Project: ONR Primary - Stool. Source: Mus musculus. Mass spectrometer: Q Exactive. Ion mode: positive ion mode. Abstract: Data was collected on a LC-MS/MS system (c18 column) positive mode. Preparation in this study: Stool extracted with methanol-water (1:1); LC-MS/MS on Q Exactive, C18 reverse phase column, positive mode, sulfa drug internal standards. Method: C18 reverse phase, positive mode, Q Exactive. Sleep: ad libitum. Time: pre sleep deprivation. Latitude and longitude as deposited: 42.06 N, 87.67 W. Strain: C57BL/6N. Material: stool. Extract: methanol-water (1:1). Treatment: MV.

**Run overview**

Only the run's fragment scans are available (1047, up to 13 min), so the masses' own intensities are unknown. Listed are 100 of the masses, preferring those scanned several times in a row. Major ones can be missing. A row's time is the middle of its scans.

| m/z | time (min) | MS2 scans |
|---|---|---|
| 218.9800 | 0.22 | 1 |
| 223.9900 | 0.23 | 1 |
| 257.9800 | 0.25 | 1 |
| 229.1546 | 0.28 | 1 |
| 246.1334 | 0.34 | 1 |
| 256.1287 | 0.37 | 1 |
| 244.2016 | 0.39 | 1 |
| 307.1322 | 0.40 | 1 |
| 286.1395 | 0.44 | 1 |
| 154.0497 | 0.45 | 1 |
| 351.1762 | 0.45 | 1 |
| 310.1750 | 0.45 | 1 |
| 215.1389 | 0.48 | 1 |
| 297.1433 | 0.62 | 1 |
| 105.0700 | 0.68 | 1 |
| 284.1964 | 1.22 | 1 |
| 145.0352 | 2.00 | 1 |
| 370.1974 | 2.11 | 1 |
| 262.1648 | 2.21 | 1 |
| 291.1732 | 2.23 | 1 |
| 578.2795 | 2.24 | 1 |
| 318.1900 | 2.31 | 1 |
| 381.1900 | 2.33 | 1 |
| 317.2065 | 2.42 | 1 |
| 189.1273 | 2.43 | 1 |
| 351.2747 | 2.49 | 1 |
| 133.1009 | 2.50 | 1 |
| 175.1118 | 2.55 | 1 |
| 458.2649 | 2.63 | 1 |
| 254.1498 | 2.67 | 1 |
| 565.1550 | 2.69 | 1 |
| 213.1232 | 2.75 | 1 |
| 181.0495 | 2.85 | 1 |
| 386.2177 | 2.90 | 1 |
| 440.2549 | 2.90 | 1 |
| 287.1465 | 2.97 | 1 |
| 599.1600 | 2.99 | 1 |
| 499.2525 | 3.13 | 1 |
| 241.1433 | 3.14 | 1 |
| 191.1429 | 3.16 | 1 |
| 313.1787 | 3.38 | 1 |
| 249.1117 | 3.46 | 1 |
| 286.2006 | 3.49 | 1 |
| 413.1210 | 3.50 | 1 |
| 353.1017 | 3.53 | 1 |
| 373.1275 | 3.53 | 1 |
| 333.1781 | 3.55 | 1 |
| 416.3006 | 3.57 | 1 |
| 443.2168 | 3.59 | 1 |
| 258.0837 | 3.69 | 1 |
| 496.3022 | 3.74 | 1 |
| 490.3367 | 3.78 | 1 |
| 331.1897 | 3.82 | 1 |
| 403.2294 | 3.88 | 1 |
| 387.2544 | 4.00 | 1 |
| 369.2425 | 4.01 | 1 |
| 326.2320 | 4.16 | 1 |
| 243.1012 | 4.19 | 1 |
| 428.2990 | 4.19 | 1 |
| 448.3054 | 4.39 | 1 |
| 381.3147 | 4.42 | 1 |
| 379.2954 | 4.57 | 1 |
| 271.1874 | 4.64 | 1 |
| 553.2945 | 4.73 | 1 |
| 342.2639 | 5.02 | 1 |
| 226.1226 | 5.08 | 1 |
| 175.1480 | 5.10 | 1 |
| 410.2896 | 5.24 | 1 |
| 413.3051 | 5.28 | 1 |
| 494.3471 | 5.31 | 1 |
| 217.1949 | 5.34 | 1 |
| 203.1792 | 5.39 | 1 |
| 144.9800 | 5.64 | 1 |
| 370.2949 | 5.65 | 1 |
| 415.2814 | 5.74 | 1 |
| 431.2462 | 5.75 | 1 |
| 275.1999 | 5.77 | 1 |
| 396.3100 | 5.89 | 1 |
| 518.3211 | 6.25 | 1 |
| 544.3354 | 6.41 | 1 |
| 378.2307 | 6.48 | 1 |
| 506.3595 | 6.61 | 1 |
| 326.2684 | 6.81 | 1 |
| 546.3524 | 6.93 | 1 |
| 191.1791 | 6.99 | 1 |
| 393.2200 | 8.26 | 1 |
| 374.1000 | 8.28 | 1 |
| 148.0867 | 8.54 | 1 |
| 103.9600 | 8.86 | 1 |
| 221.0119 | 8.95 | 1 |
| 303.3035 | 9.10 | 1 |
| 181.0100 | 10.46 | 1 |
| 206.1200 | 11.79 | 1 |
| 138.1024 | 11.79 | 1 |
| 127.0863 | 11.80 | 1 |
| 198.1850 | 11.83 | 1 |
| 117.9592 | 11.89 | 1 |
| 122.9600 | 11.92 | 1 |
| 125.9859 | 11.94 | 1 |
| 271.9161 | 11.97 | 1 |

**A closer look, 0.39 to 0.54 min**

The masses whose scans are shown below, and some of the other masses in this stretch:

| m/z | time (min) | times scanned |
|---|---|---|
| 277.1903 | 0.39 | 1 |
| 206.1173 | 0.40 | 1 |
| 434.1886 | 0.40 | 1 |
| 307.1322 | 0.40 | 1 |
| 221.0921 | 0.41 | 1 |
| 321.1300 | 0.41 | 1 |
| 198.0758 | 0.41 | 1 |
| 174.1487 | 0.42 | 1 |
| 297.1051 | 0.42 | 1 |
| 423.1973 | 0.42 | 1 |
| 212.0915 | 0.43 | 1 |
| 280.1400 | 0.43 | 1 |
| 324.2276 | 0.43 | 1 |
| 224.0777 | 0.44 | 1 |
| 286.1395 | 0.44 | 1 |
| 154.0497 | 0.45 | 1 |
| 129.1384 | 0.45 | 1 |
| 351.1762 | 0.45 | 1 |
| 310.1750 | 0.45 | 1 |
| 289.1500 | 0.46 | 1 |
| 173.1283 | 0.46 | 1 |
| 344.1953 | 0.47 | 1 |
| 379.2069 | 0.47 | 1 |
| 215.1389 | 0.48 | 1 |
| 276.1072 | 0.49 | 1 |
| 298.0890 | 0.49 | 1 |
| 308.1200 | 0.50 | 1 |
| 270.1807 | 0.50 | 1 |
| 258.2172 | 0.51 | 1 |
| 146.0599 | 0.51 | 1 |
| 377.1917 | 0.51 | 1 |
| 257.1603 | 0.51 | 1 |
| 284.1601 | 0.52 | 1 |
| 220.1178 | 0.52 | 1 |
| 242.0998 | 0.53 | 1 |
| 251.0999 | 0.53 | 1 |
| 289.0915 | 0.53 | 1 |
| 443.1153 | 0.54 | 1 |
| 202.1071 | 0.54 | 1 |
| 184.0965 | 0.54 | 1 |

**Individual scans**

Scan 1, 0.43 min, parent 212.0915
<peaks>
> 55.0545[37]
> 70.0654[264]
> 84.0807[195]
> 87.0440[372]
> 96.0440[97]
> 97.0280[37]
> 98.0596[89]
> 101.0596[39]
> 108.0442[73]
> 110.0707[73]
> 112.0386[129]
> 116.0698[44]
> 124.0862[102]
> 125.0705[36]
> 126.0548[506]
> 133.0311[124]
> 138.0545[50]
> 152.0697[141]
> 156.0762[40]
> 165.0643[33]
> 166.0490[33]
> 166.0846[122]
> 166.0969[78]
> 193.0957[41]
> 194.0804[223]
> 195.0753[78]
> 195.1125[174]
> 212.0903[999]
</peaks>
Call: Ion C10H14NO4+, likely [M+H]+ of C10H13NO4; structure open.
Fragment ions: 55.0545 C4H7+ | 70.0654 C4H8N+ | 84.0807 C5H10N+ | 87.0440 C4H7O2+ | 96.0440 C5H6NO+ | 97.0280 C5H5O2+ | 98.0596 C5H8NO+ | 101.0596 C5H9O2+ | 108.0442 C6H6NO+ | 112.0386 C5H6NO2+ | 116.0698 C5H10NO2+ loss of C5H4O2 | 126.0548 C6H8NO2+ loss of C4H6O2 | 138.0545 C7H8NO2+ loss of C3H6O2 | 152.0697 C8H10NO2+ loss of C2H4O2 | 166.0490 C8H8NO3+ loss of C2H6O | 194.0804 C10H12NO3+ loss of H2O | 212.0903 C10H14NO4+ precursor

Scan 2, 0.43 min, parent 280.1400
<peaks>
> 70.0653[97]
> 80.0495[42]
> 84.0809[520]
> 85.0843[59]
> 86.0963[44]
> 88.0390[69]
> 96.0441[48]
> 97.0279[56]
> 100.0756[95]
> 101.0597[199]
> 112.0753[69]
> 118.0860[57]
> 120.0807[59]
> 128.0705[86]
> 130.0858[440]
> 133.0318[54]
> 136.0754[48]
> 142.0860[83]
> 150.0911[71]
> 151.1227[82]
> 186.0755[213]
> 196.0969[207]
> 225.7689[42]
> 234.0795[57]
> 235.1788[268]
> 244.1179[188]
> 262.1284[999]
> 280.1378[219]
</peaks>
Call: Ion C11H22NO7+, likely [M+H]+ of C11H21NO7; structure open.
Possible structures for C11H21NO7 [M+H]+ (probability): O=C(O)CCCCNCC(=O)C(O)C(O)C(O)CO: 0.08 | CC(C)C(NC(C=O)C(O)C(O)C(O)CO)C(=O)O: 0.05 | CC(C)C(NCC(=O)C(O)C(O)C(O)CO)C(=O)O: 0.03 | none of these: 0.84
Fragment ions: 70.0653 C4H8N+ | 80.0495 C5H6N+ | 84.0809 C5H10N+ | 86.0963 C5H12N+ | 88.0390 C3H6NO2+ | 96.0441 C5H6NO+ | 97.0279 C5H5O2+ | 100.0756 C5H10NO+ | 101.0597 C5H9O2+ | 112.0753 C6H10NO+ | 118.0860 C5H12NO2+ | 120.0807 C8H10N+ | 128.0705 C6H10NO2+ | 130.0858 C6H12NO2+ | 136.0754 C8H10NO+ | 142.0860 C7H12NO2+ | 150.0911 C9H12NO+ | 186.0755 C8H12NO4+ | 196.0969 C10H14NO3+ | 244.1179 C11H18NO5+ loss of 2 H2O | 262.1284 C11H20NO6+ loss of H2O | 280.1378 C11H22NO7+ precursor

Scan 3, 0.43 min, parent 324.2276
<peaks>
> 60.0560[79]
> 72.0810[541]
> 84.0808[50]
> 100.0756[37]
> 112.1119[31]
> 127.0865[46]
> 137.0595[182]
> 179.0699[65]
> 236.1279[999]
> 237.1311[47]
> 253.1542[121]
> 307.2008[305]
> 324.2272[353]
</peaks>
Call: Ion C17H30N3O3+, likely [M+H]+ of C17H29N3O3; structure open. Likely class: Phenols.
Possible structures for C17H29N3O3 [M+H]+ (probability): COc1cc(CCC(=O)NCCCNCCCCN)ccc1O (in silico): 0.19 | COc1cc(CCC(=O)NCCCCNCCCN)ccc1O (in silico): 0.03 | none of these: 0.78
Fragment ions: 72.0810 C4H10N+ | 84.0808 C5H10N+ | 127.0865 C6H11N2O+ | 137.0595 C8H9O2+ | 179.0699 C10H11O3+ | 236.1279 C13H18NO3+ loss of C4H12N2 | 253.1542 C13H21N2O3+ loss of C4H9N | 307.2008 C17H27N2O3+ loss of NH3 | 324.2272 C17H30N3O3+ precursor

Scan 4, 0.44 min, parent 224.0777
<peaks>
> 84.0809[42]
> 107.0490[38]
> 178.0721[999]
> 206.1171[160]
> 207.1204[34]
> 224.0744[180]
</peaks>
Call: Ion C8H10N5O3+, likely [M+H]+ of C8H9N5O3; structure open. Likely class: Carboxylic acids and derivatives.
Possible structures for C8H9N5O3 [M+H]+ (probability): 2-[(6-oxo-1,7-dihydropurin-2-yl)amino]propanoic acid, CC(Nc1nc2nc[nH]c2c(=O)[nH]1)C(=O)O: 0.46 | none of these: 0.54
Fragment ions: 84.0809 C5H10N+ | 178.0721 C7H8N5O+ loss of CH2O2

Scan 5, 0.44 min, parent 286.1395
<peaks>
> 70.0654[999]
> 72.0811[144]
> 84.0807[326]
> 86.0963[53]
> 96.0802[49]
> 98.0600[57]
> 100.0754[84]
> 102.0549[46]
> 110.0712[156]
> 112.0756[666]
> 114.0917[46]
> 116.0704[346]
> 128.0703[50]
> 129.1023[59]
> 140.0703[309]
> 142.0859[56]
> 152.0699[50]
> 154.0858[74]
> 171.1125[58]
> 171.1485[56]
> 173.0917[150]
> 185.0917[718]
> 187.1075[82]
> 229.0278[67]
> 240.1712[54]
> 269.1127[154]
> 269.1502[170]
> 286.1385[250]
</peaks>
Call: Ion C12H20N3O5+, likely [M+H]+ of C12H19N3O5; structure open.
Fragment ions: 70.0654 C4H8N+ | 72.0811 C4H10N+ | 84.0807 C5H10N+ | 86.0963 C5H12N+ | 96.0802 C6H10N+ | 98.0600 C5H8NO+ | 100.0754 C5H10NO+ | 102.0549 C4H8NO2+ | 110.0712 C5H8N3+ | 112.0756 C6H10NO+ | 114.0917 C6H12NO+ | 116.0704 C5H10NO2+ | 128.0703 C6H10NO2+ | 129.1023 C6H13N2O+ | 140.0703 C7H10NO2+ | 142.0859 C7H12NO2+ | 152.0699 C8H10NO2+ | 154.0858 C8H12NO2+ | 171.1125 C8H15N2O2+ | 171.1485 C9H19N2O+ | 173.0917 C7H13N2O3+ | 185.0917 C8H13N2O3+ | 187.1075 C8H15N2O3+ loss of C4H5NO2 | 269.1127 C12H17N2O5+ loss of NH3 | 286.1385 C12H20N3O5+ precursor

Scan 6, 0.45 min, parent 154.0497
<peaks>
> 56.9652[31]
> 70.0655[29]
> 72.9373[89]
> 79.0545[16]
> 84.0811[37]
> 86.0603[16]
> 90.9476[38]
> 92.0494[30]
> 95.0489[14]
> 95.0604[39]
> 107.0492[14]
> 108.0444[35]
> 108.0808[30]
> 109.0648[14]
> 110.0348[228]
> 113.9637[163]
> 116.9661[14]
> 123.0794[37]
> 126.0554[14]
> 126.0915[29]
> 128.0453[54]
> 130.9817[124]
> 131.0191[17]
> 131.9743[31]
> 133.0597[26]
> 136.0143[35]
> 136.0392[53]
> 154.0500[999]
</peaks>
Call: The ion is C7H8NO3+. May be an in-source fragment.

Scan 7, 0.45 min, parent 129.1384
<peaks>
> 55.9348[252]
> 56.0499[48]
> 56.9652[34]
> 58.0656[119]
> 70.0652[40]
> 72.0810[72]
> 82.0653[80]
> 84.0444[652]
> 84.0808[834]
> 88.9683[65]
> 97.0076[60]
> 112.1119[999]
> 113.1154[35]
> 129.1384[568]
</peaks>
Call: Ion C7H17N2+, likely [M+H]+ of C7H16N2; structure open.
Possible structures for C7H16N2 [M+H]+ (probability): 3-pyrrolidin-1-ylpropan-1-amine, NCCCN1CCCC1: 0.28 | 3-(butylideneamino)propan-1-amine, CCCC=NCCCN: 0.04 | none of these: 0.68
Fragment ions: 56.0499 C3H6N+ loss of C4H11N | 58.0656 C3H8N+ loss of C4H9N | 70.0652 C4H8N+ loss of C3H9N | 72.0810 C4H10N+ loss of C3H7N | 84.0808 C5H10N+ loss of C2H7N | 112.1119 C7H14N+ loss of NH3 | 129.1384 C7H17N2+ precursor

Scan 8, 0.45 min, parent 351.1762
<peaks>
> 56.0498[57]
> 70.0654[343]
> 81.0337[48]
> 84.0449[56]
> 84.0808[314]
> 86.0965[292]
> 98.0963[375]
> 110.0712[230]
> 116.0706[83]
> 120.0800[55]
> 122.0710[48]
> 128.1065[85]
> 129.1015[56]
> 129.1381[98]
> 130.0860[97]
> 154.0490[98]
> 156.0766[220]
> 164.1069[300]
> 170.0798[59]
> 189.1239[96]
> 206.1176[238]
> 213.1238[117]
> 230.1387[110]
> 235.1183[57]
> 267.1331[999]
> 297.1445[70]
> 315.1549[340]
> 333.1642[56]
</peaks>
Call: Ion C14H27N2O8+, likely [M+H]+ of C14H26N2O8; structure open. A better scan would help confirm this.
Fragment ions: 56.0498 C3H6N+ | 70.0654 C4H8N+ | 81.0337 C5H5O+ | 84.0449 C4H6NO+ | 84.0808 C5H10N+ | 86.0965 C5H12N+ | 98.0963 C6H12N+ | 116.0706 C5H10NO2+ | 120.0800 C8H10N+ | 128.1065 C7H14NO+ | 129.1015 C6H13N2O+ | 129.1381 C7H17N2+ | 130.0860 C6H12NO2+ | 154.0490 C7H8NO3+ | 164.1069 C10H14NO+ | 189.1239 C8H17N2O3+ | 206.1176 C12H16NO2+ | 213.1238 C10H17N2O3+ | 230.1387 C11H20NO4+ | 235.1183 C10H19O6+ | 267.1331 C13H19N2O4+ | 297.1445 C14H21N2O5+ loss of 3 H2O | 315.1549 C14H23N2O6+ loss of 2 H2O

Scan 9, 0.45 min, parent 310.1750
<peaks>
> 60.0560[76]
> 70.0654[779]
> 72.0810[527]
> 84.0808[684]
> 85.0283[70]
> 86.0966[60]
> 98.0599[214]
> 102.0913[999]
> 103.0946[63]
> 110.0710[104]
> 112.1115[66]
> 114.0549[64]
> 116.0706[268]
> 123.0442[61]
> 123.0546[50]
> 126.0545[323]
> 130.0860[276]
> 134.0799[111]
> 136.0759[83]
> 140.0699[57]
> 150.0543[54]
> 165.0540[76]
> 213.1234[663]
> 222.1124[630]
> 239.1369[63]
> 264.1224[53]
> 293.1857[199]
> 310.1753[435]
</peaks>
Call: [M+H]+ of C15H23N3O4; probably Pro-Pro-Pro, O=C(O)C1CCCN1C(=O)C1CCCN1C(=O)C1CCCN1 or a near isomer. Likely class: Polypeptides.
Fragment ions: 70.0654 C4H8N+ | 72.0810 C4H10N+ | 84.0808 C5H10N+ | 85.0283 C4H5O2+ | 86.0966 C5H12N+ | 98.0599 C5H8NO+ | 102.0913 C5H12NO+ | 110.0710 C5H8N3+ | 112.1115 C7H14N+ | 114.0549 C5H8NO2+ | 116.0706 C5H10NO2+ | 123.0442 C7H7O2+ | 123.0546 C6H7N2O+ | 126.0545 C6H8NO2+ | 130.0860 C6H12NO2+ | 136.0759 C8H10NO+ | 140.0699 C7H10NO2+ | 150.0543 C8H8NO2+ | 165.0540 C9H9O3+ | 213.1234 C10H17N2O3+ loss of C5H7NO | 222.1124 C12H16NO3+ loss of C3H8N2O | 264.1224 C14H18NO4+ loss of CH6N2 | 310.1753 C15H24N3O4+ precursor

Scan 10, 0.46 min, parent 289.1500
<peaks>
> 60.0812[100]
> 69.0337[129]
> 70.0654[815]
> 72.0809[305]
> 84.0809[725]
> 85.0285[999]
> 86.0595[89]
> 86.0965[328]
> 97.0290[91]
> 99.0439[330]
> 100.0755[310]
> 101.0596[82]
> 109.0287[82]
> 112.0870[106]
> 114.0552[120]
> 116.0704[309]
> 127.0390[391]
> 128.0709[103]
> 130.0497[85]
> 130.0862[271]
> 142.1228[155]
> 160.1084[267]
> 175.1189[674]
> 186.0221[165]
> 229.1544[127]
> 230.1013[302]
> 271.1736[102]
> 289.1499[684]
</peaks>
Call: Tentative composition C11H21N4O5+. Another ion of the same compound would help confirm this.
Fragment ions: 60.0812 C3H10N+ | 69.0337 C4H5O+ | 70.0654 C4H8N+ | 72.0809 C4H10N+ | 84.0809 C5H10N+ | 85.0285 C4H5O2+ | 86.0595 C4H8NO+ | 86.0965 C5H12N+ | 97.0290 C5H5O2+ | 99.0439 C5H7O2+ | 100.0755 C5H10NO+ | 101.0596 C5H9O2+ | 109.0287 C6H5O2+ | 112.0870 C5H10N3+ | 114.0552 C5H8NO2+ | 116.0704 C5H10NO2+ | 127.0390 C6H7O3+ | 128.0709 C6H10NO2+ | 130.0497 C5H8NO3+ | 130.0862 C6H12NO2+ | 142.1228 C8H16NO+ | 160.1084 C6H14N3O2+ | 175.1189 C6H15N4O2+ | 230.1013 C10H16NO5+ loss of CH5N3 | 289.1499 C11H21N4O5+ precursor

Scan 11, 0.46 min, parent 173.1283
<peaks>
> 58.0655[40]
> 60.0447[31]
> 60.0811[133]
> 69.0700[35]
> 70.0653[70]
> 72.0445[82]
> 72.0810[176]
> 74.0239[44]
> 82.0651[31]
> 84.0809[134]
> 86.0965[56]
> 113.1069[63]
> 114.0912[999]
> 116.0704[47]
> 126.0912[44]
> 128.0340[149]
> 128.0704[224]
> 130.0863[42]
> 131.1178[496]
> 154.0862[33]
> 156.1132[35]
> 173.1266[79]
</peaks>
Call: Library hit: N-(4-acetamidobutyl)acetamide; C8H16N2O2; [M+H]+; N(CCCCNC(C)=O)C(C)=O. Regioisomers cannot be ruled out by MS2. Class: Organic acids and derivatives > Carboxylic acids and derivatives.
Fragment ions: 58.0655 C3H8N+ | 60.0447 C2H6NO+ | 60.0811 C3H10N+ | 69.0700 C5H9+ | 70.0653 C4H8N+ | 72.0445 C3H6NO+ | 72.0810 C4H10N+ | 74.0239 C2H4NO2+ loss of C6H13N | 82.0651 C5H8N+ loss of C3H9NO2 | 84.0809 C5H10N+ loss of C3H7NO2 | 86.0965 C5H12N+ loss of C3H5NO2 | 113.1069 C6H13N2+ loss of C2H4O2 | 114.0912 C6H12NO+ loss of C2H5NO | 116.0704 C5H10NO2+ loss of C3H7N | 126.0912 C7H12NO+ loss of CH5NO | 128.0704 C6H10NO2+ loss of C2H7N | 130.0863 C6H12NO2+ loss of C2H5N | 131.1178 C6H15N2O+ loss of C2H2O | 173.1266 C8H17N2O2+ precursor

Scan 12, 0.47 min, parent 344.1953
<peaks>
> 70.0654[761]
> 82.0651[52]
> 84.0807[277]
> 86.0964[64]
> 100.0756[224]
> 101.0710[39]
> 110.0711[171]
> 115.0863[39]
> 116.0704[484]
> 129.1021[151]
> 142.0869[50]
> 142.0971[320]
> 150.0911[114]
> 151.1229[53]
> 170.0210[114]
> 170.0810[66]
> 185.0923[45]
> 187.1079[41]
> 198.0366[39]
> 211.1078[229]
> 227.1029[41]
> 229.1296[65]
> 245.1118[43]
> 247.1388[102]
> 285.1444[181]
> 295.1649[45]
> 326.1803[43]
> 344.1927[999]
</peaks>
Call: Tentative composition C14H26N5O5+.
Fragment ions: 70.0654 C4H8N+ | 82.0651 C5H8N+ | 84.0807 C5H10N+ | 86.0964 C5H12N+ | 100.0756 C5H10NO+ | 101.0710 C4H9N2O+ | 110.0711 C5H8N3+ | 115.0863 C5H11N2O+ | 116.0704 C5H10NO2+ | 129.1021 C6H13N2O+ | 142.0869 C7H12NO2+ | 142.0971 C6H12N3O+ | 150.0911 C9H12NO+ | 151.1229 C9H15N2+ | 170.0210 C7H6O5+• | 170.0810 C8H12NO3+ | 185.0923 C8H13N2O3+ | 187.1079 C8H15N2O3+ | 211.1078 C10H15N2O3+ | 227.1029 C10H15N2O4+ | 229.1296 C9H17N4O3+ | 285.1444 C13H21N2O5+ loss of CH5N3 | 344.1927 C14H26N5O5+ precursor

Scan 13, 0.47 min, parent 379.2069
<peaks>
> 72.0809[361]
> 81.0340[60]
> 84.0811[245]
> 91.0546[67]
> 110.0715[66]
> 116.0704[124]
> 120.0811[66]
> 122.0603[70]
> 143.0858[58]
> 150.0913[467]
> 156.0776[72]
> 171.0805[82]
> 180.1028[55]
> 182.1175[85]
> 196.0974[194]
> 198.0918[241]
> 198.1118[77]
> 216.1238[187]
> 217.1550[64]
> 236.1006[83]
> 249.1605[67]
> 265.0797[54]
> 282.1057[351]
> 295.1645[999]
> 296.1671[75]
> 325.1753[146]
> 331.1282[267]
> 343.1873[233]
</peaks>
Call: Tentative composition C16H31N2O8+.
Fragment ions: 72.0809 C4H10N+ | 81.0340 C5H5O+ | 84.0811 C5H10N+ | 91.0546 C7H7+ | 116.0704 C5H10NO2+ | 120.0811 C8H10N+ | 122.0603 C7H8NO+ | 143.0858 C11H11+ | 150.0913 C9H12NO+ | 171.0805 C12H11O+ | 182.1175 C10H16NO2+ | 196.0974 C10H14NO3+ | 198.0918 C13H12NO+ | 198.1118 C10H16NO3+ | 216.1238 C10H18NO4+ | 217.1550 C10H21N2O3+ | 249.1605 C14H21N2O2+ | 295.1645 C15H23N2O4+ | 325.1753 C16H25N2O5+ loss of 3 H2O

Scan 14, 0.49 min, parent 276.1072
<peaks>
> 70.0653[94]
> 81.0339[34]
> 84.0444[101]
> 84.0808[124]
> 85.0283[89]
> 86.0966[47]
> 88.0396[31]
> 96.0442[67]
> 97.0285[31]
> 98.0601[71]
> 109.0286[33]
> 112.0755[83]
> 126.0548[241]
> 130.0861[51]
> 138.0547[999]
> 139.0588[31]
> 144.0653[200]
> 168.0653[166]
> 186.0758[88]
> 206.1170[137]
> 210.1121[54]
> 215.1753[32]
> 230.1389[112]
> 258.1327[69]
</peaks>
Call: Likely N-Acetylmuramic Acid, CC(=O)NC1C(O)OC(CO)C(O)C1OC(C)C(=O)O (C11H19NO8, [M+H-H2O]+). Likely class: Organooxygen compounds.
Possible structures (probability): N-Acetylmuramic Acid, CC(=O)NC1C(O)OC(CO)C(O)C1OC(C)C(=O)O as [M+H-H2O]+: 0.74 | CC(O)=NC1C2OCC(O2)C(O)C1OC(C)C(=O)O as [M+H]+: 0.13 | none of these: 0.13
Fragment ions: 70.0653 C4H8N+ | 84.0444 C4H6NO+ | 84.0808 C5H10N+ | 85.0283 C4H5O2+ | 86.0966 C5H12N+ | 96.0442 C5H6NO+ | 98.0601 C5H8NO+ | 112.0755 C6H10NO+ | 126.0548 C6H8NO2+ | 130.0861 C6H12NO2+ | 138.0547 C7H8NO2+ | 144.0653 C6H10NO3+ | 168.0653 C8H10NO3+ | 186.0758 C8H12NO4+ loss of C3H6O3

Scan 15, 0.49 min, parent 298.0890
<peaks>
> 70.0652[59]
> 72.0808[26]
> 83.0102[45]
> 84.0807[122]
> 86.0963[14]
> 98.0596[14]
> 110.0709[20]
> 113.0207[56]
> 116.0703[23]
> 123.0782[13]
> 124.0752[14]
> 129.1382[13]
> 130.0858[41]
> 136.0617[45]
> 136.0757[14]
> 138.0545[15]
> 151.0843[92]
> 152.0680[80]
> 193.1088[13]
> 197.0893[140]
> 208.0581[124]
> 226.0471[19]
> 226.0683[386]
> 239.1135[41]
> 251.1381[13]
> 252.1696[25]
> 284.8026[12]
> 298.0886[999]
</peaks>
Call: Ion C11H17NNaO7+, likely [M+Na]+ of C11H17NO7; structure open. A better scan would help confirm this.
Possible structures for C11H17NO7 [M+Na]+ (probability): CC(O)=NC1C2OCC(O2)C(O)C1OC(C)C(=O)O: 0.30 | CC(=O)NC1C2COC(O2)C(O)C1OC(C)C(=O)O: 0.08 | C=CC(=O)N(C(C)=O)C1C(O)OC(CO)C(O)C1O: 0.05 | none of these: 0.57
Fragment ions: 70.0652 C4H8N+ | 72.0808 C4H10N+ | 83.0102 C2H4NaO2+ | 84.0807 C5H10N+ | 113.0207 C3H6NaO3+ | 116.0703 C5H10NO2+ | 130.0858 C6H12NO2+ | 152.0680 C6H11NNaO2+ | 208.0581 C8H11NNaO4+ loss of C3H6O3 | 226.0683 C8H13NNaO5+ loss of C3H4O2 | 298.0886 C11H17NNaO7+ precursor

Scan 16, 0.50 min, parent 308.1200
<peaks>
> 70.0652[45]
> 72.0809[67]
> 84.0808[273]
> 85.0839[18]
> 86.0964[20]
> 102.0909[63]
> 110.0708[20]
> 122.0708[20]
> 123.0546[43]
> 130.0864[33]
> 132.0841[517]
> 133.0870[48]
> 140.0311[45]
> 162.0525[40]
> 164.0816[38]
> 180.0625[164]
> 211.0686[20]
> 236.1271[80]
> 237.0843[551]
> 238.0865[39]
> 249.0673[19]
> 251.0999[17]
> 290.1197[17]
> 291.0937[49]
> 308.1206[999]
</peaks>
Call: Tentative composition C12H19N3NaO5+. A better scan would help confirm this.
Fragment ions: 70.0652 C4H8N+ | 72.0809 C4H10N+ | 84.0808 C5H10N+ | 102.0909 C5H12NO+ | 123.0546 C6H7N2O+ | 130.0864 C6H12NO2+ | 162.0525 C7H9NNaO2+ | 164.0816 C8H10N3O+ | 180.0625 C7H11NNaO3+ | 237.0843 C9H14N2NaO4+ loss of C3H5NO | 308.1206 C12H19N3NaO5+ precursor

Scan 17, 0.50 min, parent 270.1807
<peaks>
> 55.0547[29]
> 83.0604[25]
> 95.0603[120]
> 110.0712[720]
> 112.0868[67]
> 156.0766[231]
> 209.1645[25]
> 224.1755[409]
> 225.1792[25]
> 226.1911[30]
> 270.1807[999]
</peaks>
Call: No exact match. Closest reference: a known compound, CCCCCC(CC)NC(Cc1cnc[nH]1)C(=O)O ([M+H]+ 268.2020), shifted by +1.9793 (+O -CH2). (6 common, 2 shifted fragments) Formula C13H23N3O3, [M+H]+.
Fragment ions: 83.0604 C4H7N2+ | 95.0603 C5H7N2+ | 110.0712 C5H8N3+ | 112.0868 C5H10N3+ | 156.0766 C6H10N3O2+ | 224.1755 C12H22N3O+ loss of CH2O2 | 226.1911 C12H24N3O+ loss of CO2 | 270.1807 C13H24N3O3+ precursor

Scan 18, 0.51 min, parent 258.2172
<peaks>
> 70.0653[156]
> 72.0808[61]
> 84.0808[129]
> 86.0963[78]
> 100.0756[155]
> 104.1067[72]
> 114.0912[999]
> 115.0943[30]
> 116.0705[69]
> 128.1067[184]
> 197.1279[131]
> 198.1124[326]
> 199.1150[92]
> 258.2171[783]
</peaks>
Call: Ion C13H28N3O2+, likely [M+H]+ of C13H27N3O2; structure open.
Possible structures for C13H27N3O2 [M+H]+ (probability): CCCC(=O)NCCCCNCCCNC(C)=O (in silico): 0.07 | CC(=O)NCCCCCNCCCCNC(C)=O (in silico): 0.06 | CC(=O)NCCCCCNC(=O)CCCCCN (in silico): 0.03 | none of these: 0.84
Fragment ions: 70.0653 C4H8N+ | 72.0808 C4H10N+ | 84.0808 C5H10N+ | 86.0963 C5H12N+ | 100.0756 C5H10NO+ | 104.1067 C5H14NO+ | 114.0912 C6H12NO+ | 116.0705 C5H10NO2+ | 128.1067 C7H14NO+ | 258.2171 C13H28N3O2+ precursor

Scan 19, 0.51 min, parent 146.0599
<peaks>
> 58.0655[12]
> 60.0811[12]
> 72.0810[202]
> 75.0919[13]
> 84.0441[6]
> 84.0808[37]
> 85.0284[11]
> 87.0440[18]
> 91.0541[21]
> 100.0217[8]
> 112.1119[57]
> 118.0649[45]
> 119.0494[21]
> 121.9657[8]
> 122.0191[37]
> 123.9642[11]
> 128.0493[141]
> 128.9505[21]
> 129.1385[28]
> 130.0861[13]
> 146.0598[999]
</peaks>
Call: Tentative composition C9H8NO+.

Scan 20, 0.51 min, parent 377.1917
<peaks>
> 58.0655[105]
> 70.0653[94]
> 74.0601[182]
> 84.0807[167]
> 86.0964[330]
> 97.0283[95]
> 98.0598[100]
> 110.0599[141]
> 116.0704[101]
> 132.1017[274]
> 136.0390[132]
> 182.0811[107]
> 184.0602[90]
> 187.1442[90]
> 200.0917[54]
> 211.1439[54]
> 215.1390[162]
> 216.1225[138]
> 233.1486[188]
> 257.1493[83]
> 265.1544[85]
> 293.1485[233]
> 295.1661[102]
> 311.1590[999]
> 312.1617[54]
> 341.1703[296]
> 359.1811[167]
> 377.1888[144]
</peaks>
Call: Tentative composition C16H29N2O8+. Likely class: Carboxylic acids and derivatives.
Fragment ions: 58.0655 C3H8N+ | 70.0653 C4H8N+ | 74.0601 C3H8NO+ | 84.0807 C5H10N+ | 86.0964 C5H12N+ | 97.0283 C5H5O2+ | 98.0598 C5H8NO+ | 110.0599 C6H8NO+ | 116.0704 C5H10NO2+ | 132.1017 C6H14NO2+ | 136.0390 C7H6NO2+ | 182.0811 C9H12NO3+ | 184.0602 C8H10NO4+ | 187.1442 C9H19N2O2+ | 200.0917 C9H14NO4+ | 211.1439 C11H19N2O2+ | 215.1390 C10H19N2O3+ | 216.1225 C10H18NO4+ | 233.1486 C10H21N2O4+ | 257.1493 C12H21N2O4+ | 265.1544 C14H21N2O3+ | 293.1485 C15H21N2O4+ | 311.1590 C15H23N2O5+ | 341.1703 C16H25N2O6+ loss of 2 H2O | 359.1811 C16H27N2O7+ loss of H2O | 377.1888 C16H29N2O8+ precursor

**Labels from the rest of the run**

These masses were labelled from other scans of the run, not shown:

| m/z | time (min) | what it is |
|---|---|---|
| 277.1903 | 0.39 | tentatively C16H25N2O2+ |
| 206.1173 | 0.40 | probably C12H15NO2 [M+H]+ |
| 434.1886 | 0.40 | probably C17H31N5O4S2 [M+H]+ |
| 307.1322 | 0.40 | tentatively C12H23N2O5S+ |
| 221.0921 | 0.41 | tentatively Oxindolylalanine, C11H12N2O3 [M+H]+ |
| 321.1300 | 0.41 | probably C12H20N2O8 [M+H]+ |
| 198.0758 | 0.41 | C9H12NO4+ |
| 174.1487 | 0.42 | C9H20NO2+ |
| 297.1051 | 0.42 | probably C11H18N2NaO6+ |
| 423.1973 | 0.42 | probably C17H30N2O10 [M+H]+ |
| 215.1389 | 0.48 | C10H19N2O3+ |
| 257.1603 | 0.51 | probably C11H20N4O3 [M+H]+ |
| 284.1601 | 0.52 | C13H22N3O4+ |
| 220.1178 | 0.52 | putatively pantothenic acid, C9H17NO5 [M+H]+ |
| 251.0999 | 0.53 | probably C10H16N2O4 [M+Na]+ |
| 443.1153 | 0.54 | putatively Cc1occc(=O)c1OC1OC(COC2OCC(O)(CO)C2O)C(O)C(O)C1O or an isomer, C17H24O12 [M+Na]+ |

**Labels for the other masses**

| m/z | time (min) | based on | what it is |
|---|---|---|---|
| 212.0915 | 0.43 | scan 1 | probably C10H13NO4 [M+H]+ |
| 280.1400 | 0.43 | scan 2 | probably C11H21NO7 [M+H]+ |
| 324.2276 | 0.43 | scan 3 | probably C17H29N3O3 [M+H]+ |
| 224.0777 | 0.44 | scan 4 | probably C8H9N5O3 [M+H]+ |
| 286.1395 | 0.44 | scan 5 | probably C12H19N3O5 [M+H]+ |
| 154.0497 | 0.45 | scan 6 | probably C7H8NO3+ |
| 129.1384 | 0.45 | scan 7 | probably C7H16N2 [M+H]+ |
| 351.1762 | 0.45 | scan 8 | probably C14H26N2O8 [M+H]+ |
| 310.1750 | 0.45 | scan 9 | likely Pro-Pro-Pro or an isomer, C15H23N3O4 [M+H]+ |
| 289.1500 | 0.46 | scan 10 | tentatively C11H21N4O5+ |
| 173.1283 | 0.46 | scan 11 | putatively N-(4-acetamidobutyl)acetamide, C8H16N2O2 [M+H]+ |
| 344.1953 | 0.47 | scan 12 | tentatively C14H26N5O5+ |
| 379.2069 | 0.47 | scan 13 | tentatively C16H31N2O8+ |
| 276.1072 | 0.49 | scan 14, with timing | likely N-Acetylmuramic Acid, C11H19NO8 [M+H-H2O]+, though it may just be [M+H]+ of the molecule that gives 298.0890 (C11H17NO7) |
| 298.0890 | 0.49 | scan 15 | probably C11H17NO7 [M+Na]+ |
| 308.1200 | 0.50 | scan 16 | tentatively C12H19N3NaO5+ |
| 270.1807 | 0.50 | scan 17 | probably C13H23N3O3 [M+H]+ |
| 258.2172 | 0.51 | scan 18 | probably C13H27N3O2 [M+H]+ |
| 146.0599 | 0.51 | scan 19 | tentatively C9H8NO+ |
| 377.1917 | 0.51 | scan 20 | tentatively C16H29N2O8+ |
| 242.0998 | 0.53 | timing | probably [M+Na]+ of the molecule that gives 220.1178 (putatively pantothenic acid) |
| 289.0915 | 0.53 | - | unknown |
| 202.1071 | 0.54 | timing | probably [M+H-H2O]+ of the molecule that gives 220.1178 (putatively pantothenic acid) |
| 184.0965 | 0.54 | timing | probably [M+H-2H2O]+ of the molecule that gives 220.1178 (putatively pantothenic acid) |

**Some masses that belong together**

- At 0.52 min, 4 masses probably come from one molecule, putatively pantothenic acid (C9H17NO5): 220.1178 [M+H]+, 242.0998 [M+Na]+, 202.1071 [M+H-H2O]+ and 184.0965 [M+H-2H2O]+.